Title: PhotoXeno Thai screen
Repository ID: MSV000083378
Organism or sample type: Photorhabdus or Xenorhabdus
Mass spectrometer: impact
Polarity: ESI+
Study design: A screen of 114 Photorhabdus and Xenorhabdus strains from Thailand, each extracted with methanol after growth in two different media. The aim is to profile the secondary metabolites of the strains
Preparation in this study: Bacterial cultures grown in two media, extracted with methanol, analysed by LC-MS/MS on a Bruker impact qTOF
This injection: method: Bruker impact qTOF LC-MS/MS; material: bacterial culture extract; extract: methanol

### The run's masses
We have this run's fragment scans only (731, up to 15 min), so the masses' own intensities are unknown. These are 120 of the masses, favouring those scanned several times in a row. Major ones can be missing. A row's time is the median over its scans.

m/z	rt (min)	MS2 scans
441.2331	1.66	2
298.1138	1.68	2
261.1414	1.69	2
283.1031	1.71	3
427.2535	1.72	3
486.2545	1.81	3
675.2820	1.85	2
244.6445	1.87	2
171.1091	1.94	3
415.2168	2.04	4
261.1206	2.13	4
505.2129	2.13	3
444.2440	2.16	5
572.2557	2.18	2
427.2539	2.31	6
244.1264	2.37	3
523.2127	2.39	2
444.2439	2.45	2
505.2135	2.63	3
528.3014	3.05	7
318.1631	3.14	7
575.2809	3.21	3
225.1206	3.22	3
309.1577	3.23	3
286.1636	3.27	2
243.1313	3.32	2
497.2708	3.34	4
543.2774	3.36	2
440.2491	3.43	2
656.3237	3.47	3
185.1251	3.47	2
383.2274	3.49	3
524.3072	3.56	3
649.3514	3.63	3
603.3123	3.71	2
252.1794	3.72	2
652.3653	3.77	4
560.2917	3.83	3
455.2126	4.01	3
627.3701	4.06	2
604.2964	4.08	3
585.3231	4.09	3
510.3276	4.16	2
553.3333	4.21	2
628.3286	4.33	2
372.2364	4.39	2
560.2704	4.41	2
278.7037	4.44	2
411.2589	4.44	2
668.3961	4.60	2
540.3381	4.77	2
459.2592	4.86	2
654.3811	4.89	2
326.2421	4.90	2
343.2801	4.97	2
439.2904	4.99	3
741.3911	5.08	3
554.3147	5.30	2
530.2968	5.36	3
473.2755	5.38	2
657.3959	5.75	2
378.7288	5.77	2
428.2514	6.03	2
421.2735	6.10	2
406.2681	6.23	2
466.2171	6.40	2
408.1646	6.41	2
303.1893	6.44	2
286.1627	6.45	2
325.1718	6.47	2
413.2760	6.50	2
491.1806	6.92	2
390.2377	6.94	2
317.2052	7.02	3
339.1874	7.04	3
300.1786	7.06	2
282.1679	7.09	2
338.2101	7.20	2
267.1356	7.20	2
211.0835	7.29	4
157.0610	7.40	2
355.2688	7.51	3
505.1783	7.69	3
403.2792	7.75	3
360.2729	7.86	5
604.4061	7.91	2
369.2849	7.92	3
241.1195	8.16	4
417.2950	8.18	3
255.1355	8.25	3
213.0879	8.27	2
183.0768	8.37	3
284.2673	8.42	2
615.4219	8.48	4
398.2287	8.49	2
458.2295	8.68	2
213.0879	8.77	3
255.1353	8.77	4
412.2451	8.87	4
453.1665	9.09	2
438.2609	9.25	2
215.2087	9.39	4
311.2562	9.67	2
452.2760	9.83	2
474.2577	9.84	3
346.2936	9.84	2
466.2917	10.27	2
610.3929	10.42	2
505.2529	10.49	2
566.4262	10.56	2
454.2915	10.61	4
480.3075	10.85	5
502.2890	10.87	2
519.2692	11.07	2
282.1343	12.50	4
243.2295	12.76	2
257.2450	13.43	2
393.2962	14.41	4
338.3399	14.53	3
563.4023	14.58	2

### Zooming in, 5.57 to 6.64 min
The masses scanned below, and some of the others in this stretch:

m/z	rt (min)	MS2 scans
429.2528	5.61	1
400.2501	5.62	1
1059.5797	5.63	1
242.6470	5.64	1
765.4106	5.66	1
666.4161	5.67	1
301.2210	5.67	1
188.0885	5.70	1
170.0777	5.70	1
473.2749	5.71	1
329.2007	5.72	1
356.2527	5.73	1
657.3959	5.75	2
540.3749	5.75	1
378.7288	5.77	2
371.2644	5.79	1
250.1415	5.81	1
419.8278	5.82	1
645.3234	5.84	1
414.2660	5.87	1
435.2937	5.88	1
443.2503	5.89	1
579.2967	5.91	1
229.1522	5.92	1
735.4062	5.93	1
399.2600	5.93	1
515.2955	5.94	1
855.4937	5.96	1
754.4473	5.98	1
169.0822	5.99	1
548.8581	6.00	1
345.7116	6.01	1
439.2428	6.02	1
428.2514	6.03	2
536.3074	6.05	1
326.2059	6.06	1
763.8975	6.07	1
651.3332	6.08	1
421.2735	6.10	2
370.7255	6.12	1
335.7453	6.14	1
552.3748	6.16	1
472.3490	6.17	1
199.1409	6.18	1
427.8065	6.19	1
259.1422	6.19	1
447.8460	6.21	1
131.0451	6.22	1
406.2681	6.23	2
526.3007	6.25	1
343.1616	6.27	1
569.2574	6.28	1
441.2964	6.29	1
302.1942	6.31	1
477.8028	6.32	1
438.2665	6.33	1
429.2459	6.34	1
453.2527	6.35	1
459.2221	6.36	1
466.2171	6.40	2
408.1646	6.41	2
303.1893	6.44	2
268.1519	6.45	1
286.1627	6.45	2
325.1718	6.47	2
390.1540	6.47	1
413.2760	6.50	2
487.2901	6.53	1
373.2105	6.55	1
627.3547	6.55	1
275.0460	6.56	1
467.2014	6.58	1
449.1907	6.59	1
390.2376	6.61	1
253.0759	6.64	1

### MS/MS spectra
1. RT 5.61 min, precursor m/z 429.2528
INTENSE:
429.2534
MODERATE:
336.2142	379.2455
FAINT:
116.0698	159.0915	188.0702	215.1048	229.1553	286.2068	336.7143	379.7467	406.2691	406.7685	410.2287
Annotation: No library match. No formula scored well. Small ions: 116.0698 C5H10NO2+.

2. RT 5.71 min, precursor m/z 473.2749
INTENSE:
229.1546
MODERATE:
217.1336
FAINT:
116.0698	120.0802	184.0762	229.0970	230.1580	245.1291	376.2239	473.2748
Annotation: Likely formula C25H36N4O5 ([M+H]+, ion C25H37N4O5+). Estimated probability 0.98.
Possible structures for C25H36N4O5 [M+H]+ (probability):
  0.19 CCC(C)C(NC(=O)C1CCCN1C(=O)C(Cc1ccccc1)NC(=O)C1CCCN1)C(=O)O (in silico)
  0.03 CC(C)CC(NC(=O)C1CCCN1C(=O)C(Cc1ccccc1)NC(=O)C1CCCN1)C(=O)O (in silico)
  0.78 something else

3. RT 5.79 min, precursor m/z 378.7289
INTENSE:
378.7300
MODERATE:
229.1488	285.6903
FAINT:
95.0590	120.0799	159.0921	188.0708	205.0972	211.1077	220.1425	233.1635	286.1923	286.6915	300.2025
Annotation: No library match. No formula scored well.

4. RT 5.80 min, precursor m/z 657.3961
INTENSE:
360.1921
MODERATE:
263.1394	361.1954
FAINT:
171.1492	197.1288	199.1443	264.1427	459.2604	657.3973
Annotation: Likely CC(C)C(N)C(=O)NC(C(=O)NC(C(=O)N1CCCC1C(=O)N1CCCC1C(=O)NC(Cc1ccccc1)C(=O)O)C(C)C)C(C)C or a close isomer (C34H52N6O7, [M+H]+). Estimated probability 0.72.

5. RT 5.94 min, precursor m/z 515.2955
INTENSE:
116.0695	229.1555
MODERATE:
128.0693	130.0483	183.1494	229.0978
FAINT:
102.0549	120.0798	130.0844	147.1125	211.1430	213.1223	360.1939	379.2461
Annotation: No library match. No formula scored well. Small ions: 116.0695 C5H10NO2+, 102.0549 C4H8NO2+.

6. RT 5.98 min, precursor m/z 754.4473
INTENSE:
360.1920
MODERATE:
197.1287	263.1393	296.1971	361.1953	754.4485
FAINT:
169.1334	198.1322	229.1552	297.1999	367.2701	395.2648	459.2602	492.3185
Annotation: Likely formula C39H59N7O8 ([M+H]+, ion C39H60N7O8+). Estimated probability 0.89. Likely class: Polypeptides.
Possible structures for C39H59N7O8 [M+H]+ (probability):
  0.12 CC(C)C(N)C(=O)N1CCCC1C(=O)NC(C(=O)NC(C(=O)N1CCCC1C(=O)N1CCCC1C(=O)NC(Cc1ccccc1)C(=O)O)C(C)C)C(C)C (in silico)
  0.88 something else

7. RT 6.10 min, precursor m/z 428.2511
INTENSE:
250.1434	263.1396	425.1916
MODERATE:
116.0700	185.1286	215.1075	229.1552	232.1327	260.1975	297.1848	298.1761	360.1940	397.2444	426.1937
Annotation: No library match. No formula scored well. Small ions: 116.0700 C5H10NO2+.

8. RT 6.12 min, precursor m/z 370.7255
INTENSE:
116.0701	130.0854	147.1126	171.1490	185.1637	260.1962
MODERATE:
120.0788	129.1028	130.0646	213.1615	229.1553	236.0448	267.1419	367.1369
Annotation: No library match. No formula scored well. Small ions: 116.0701 C5H10NO2+.

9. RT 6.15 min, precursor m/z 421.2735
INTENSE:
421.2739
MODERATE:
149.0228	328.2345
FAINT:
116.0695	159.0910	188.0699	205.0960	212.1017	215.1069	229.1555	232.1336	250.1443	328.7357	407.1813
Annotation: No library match. No formula scored well. Small ions: 116.0695 C5H10NO2+.

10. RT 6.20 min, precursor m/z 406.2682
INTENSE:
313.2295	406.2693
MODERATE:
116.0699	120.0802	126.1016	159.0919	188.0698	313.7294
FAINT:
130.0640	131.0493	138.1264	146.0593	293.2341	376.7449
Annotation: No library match. No formula scored well. Small ions: 116.0699 C5H10NO2+.

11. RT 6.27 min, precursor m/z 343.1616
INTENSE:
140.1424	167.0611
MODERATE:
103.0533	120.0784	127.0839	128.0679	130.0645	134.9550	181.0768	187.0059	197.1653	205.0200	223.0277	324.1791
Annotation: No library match. No formula scored well. Small ions: 140.1424 C9H18N+.

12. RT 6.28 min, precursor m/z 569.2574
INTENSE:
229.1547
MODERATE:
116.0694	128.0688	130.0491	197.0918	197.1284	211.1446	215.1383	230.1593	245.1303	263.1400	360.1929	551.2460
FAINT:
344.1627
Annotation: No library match. Candidate ion formulas, none certain: C29H37N4O8+, score 0.18. Precursor loses H2O to 551.2460. Small ions: 116.0694 C5H10NO2+.

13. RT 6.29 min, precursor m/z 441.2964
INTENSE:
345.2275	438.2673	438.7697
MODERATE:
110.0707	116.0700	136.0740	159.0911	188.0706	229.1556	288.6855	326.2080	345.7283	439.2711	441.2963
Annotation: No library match. No formula scored well. Small ions: 116.0700 C5H10NO2+.

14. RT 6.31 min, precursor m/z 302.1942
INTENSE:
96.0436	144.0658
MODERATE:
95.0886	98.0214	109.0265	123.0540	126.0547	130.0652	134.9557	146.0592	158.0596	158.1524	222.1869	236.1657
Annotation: Ion formula probably C15H28NO5+. Estimated probability 0.79.

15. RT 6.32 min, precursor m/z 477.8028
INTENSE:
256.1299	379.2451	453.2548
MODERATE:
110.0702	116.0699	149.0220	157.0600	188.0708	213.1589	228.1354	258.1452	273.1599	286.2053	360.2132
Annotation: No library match. No formula scored well. Small ions: 116.0699 C5H10NO2+.

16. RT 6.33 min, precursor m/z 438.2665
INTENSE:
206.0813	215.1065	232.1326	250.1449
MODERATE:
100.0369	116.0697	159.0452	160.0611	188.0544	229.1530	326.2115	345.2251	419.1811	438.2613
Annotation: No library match. No formula scored well. Small ions: 116.0697 C5H10NO2+.

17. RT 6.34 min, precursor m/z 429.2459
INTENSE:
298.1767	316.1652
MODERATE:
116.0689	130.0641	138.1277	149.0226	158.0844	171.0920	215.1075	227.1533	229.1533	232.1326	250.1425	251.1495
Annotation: Likely formula C23H32N4O4 ([M+H]+, ion C23H33N4O4+). This scan alone may not settle the call. Estimated probability 0.70.

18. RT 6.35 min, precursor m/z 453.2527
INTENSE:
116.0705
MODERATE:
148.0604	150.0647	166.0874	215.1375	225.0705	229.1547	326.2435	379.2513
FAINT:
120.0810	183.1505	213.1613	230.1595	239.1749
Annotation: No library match. No formula scored well. Precursor loses C2H2O3 to 379.2513. Small ions: 116.0705 C5H10NO2+.

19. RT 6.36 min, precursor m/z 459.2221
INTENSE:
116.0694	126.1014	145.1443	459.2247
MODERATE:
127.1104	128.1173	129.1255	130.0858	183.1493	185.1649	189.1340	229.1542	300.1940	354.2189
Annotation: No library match. No formula scored well. Small ions: 145.1443 C6H17N4+, 116.0694 C5H10NO2+.

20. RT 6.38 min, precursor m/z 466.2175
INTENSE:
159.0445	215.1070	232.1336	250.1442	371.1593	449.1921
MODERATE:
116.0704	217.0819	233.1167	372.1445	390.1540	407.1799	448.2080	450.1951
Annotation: [M+NH4]+ of C22H28N2O8; a weak lead is CC(=O)NC1CC(=O)OC1C(O)C(=O)NC(CC(C)C)C1Cc2cccc(O)c2C(=O)O1 or something close to it. Estimated probability 0.51.
Possible structures (probability):
  0.38 CC(=O)NC1CC(=O)OC1C(O)C(=O)NC(CC(C)C)C1Cc2cccc(O)c2C(=O)O1 as [M+NH4]+
  0.14 CC(=O)NC(CC(N)=O)C(O)C(O)C(=O)NC(CC(C)C)C1Cc2cccc(O)c2C(=O)O1 as [M+H]+
  0.48 something else

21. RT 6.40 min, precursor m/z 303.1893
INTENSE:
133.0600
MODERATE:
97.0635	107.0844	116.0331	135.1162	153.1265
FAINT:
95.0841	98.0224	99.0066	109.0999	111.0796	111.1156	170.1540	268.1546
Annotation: Likely formula C14H26N2O5 ([M+H]+, ion C14H27N2O5+). Estimated probability 0.99. Likely class: Carboxylic acids and derivatives.

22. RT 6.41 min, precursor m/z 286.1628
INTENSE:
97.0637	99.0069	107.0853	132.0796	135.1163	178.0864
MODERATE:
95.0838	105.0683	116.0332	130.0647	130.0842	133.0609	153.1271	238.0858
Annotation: The ion is C14H24NO5+. This ion alone may not settle the call. Estimated probability 0.96.

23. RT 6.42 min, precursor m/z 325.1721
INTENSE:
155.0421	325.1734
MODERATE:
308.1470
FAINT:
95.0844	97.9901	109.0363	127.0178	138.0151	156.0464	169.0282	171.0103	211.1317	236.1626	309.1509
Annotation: Elutes with scan 21, and together they fit one molecule, C14H26N2O5, as [M+H]+ there and [M+Na]+ here. The ion is then C14H26N2NaO5+.

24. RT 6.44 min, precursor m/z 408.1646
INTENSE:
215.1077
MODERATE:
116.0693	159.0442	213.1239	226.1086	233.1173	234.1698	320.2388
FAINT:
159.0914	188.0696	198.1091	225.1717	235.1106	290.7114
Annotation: Likely formula C20H25NO8 ([M+H]+, ion C20H26NO8+). This scan alone may not settle the call. Estimated probability 0.91.
Possible structures for C20H25NO8 [M+H]+ (probability):
  0.15 CC(C)CC(NC(=O)C(O)C1OC(=O)CC1O)C1Cc2cccc(O)c2C(=O)O1 (in silico)
  0.85 something else

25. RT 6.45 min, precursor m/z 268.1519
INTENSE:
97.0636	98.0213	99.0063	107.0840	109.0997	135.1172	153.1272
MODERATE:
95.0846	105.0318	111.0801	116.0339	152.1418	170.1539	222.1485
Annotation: Ion formula probably C14H22NO4+. Estimated probability 0.63.

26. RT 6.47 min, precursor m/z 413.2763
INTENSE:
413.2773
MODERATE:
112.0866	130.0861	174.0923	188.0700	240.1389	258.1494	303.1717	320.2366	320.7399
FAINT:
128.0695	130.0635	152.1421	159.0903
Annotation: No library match. Candidate ion formulas, none certain: C25H37N2O3+, score 0.16.

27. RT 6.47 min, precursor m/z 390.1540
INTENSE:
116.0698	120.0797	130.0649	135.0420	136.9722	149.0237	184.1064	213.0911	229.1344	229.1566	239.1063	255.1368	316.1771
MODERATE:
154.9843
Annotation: Ion formula probably C20H24NO7+. This scan alone may not settle the call. Estimated probability 0.78.
Possible structures for C20H23NO7 [M+H]+ (probability):
  0.28 AI-77-F, CC(C)CC(NC(=O)C(O)C1C=CC(=O)O1)C1Cc2cccc(O)c2C(=O)O1
  0.72 something else

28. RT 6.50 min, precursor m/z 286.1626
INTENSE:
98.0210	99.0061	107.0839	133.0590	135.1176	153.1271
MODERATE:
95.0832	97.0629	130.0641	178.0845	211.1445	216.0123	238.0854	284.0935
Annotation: The ion is C14H24NO5+. This ion alone may not settle the call.

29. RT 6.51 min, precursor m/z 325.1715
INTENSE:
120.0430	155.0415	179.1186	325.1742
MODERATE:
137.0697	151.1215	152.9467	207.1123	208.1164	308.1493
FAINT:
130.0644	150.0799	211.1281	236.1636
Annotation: Appears at about the same time as scan 21, and together they fit one molecule, C14H26N2O5, as [M+H]+ there and [M+Na]+ here. So this ion is probably C14H26N2NaO5+.
Possible structures for C14H26N2O5 [M+Na]+ (probability):
  0.12 3-hydroxydecanoyl asparagine, CCCCCCCC(O)CC(=O)NC(CC(N)=O)C(=O)O (in silico)
  0.88 something else

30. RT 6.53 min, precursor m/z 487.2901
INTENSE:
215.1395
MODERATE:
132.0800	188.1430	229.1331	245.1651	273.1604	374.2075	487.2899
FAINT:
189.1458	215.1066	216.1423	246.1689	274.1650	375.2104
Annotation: Likely formula C26H38N4O5 ([M+H]+, ion C26H39N4O5+). Estimated probability 0.75.

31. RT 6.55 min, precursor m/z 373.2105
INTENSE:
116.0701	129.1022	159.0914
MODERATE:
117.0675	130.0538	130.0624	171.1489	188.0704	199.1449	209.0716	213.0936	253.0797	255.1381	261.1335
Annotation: Ion formula probably C21H29N2O4+. This ion alone may not settle the call. Estimated probability 0.51.

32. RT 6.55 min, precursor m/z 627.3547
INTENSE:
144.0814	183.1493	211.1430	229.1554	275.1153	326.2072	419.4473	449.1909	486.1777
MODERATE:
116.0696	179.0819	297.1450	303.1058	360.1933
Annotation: The ion is C28H52N4NaO10+. This scan alone may not settle the call. Estimated probability 0.92.
Possible structures for C14H26N2O5 [2M+Na]+ (probability):
  0.13 3-hydroxydecanoyl asparagine, CCCCCCCC(O)CC(=O)NC(CC(N)=O)C(=O)O (in silico)
  0.03 NC(=O)CC(NC(=O)CCCCCCCCCO)C(=O)O (in silico)
  0.84 something else

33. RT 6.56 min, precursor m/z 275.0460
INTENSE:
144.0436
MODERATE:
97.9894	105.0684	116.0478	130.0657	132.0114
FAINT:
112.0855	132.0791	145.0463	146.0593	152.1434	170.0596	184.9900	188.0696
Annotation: Likely formula C13H10N2O3S ([M+H]+, ion C13H11N2O3S+). This scan alone may not settle the call. Estimated probability 0.88.
Possible structures for C13H10N2O3S [M+H]+ (probability):
  0.12 Indolokine A4, O=C(C1=NC(C(=O)O)CS1)c1c[nH]c2ccccc12
  0.88 something else

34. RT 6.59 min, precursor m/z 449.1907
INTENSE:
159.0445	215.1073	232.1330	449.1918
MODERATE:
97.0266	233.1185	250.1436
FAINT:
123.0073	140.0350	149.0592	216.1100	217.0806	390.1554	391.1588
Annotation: [M+H]+ of C22H28N2O8; a weak lead is CC(=O)NC1CC(=O)OC1C(O)C(=O)NC(CC(C)C)C1Cc2cccc(O)c2C(=O)O1 or something close to it. Estimated probability 0.51.
Possible structures for C22H28N2O8 [M+H]+ (probability):
  0.42 CC(=O)NC1CC(=O)OC1C(O)C(=O)NC(CC(C)C)C1Cc2cccc(O)c2C(=O)O1
  0.58 something else

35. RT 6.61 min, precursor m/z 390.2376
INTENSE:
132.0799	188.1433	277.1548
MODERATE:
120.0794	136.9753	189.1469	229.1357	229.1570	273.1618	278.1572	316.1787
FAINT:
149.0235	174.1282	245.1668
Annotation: Ion formula probably C21H32N3O4+. Estimated probability 0.78.

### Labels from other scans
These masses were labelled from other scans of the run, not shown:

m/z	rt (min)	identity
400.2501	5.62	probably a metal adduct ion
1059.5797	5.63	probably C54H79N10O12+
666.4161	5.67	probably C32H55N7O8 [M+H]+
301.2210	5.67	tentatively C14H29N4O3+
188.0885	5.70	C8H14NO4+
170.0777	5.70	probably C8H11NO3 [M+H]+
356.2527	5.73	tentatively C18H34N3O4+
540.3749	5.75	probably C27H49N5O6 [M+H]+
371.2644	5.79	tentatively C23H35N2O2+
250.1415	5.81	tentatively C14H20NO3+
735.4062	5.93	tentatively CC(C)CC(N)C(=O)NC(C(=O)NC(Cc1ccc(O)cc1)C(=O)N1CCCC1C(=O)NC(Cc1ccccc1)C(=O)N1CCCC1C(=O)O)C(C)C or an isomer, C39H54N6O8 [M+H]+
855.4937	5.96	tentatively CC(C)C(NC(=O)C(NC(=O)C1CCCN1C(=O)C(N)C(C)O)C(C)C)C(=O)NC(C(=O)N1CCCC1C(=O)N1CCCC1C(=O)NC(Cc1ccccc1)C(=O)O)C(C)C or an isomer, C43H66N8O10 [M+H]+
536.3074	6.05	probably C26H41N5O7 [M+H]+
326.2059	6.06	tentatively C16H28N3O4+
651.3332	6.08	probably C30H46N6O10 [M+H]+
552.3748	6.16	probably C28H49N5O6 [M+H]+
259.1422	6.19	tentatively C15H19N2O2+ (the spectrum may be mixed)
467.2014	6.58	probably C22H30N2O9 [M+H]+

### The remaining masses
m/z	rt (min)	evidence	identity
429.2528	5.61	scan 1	unknown
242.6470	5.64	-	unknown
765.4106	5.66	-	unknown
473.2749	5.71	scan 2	probably C25H36N4O5 [M+H]+
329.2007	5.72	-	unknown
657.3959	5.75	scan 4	likely CC(C)C(N)C(=O)NC(C(=O)NC(C(=O)N1CCCC1C(=O)N1CCCC1C(=O)NC(Cc1ccccc1)C(=O)O)C(C)C)C(C)C or an isomer, C34H52N6O7 [M+H]+
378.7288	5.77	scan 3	unknown
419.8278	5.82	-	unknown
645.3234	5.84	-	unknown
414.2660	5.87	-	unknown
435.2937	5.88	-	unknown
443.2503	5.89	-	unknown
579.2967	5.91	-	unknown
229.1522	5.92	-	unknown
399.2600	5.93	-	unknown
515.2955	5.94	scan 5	unknown
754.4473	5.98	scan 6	probably C39H59N7O8 [M+H]+
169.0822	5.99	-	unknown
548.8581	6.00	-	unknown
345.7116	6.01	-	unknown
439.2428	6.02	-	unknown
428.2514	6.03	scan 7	unknown
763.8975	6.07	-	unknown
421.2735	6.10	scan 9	unknown
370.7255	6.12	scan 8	unknown
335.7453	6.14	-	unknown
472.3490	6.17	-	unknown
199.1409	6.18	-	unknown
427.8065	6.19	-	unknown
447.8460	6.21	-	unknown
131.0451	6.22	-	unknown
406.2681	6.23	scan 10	unknown
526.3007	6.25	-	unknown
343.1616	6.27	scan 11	unknown
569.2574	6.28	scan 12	unknown
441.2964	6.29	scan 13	unknown
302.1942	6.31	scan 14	tentatively C15H28NO5+
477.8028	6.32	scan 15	unknown
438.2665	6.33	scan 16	unknown
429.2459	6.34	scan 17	probably C23H32N4O4 [M+H]+
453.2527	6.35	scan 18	unknown
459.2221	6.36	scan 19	unknown
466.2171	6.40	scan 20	tentatively CC(=O)NC1CC(=O)OC1C(O)C(=O)NC(CC(C)C)C1Cc2cccc(O)c2C(=O)O1 or an isomer, C22H28N2O8 [M+NH4]+
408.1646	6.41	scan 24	probably C20H25NO8 [M+H]+
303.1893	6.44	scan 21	probably C14H26N2O5 [M+H]+
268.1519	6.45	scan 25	tentatively C14H22NO4+
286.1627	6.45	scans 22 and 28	probably C14H24NO5+
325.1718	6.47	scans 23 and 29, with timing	probably [M+Na]+ of the molecule that gives 303.1893 (C14H26N2O5)
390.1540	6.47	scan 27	tentatively C20H24NO7+
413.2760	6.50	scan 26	unknown
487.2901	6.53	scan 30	probably C26H38N4O5 [M+H]+
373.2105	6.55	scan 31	tentatively C21H29N2O4+
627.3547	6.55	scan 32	probably C28H52N4NaO10+
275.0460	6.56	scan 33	probably C13H10N2O3S [M+H]+
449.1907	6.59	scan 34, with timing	tentatively CC(=O)NC1CC(=O)OC1C(O)C(=O)NC(CC(C)C)C1Cc2cccc(O)c2C(=O)O1 or an isomer, C22H28N2O8 [M+H]+, though it may just be [M+H-H2O]+ of the molecule that gives 467.2014 (C22H30N2O9)
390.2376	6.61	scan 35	tentatively C21H32N3O4+
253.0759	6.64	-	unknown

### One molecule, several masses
- At 6.44 min, 2 masses probably come from one molecule, C14H26N2O5: 303.1893 [M+H]+ and 325.1718 [M+Na]+.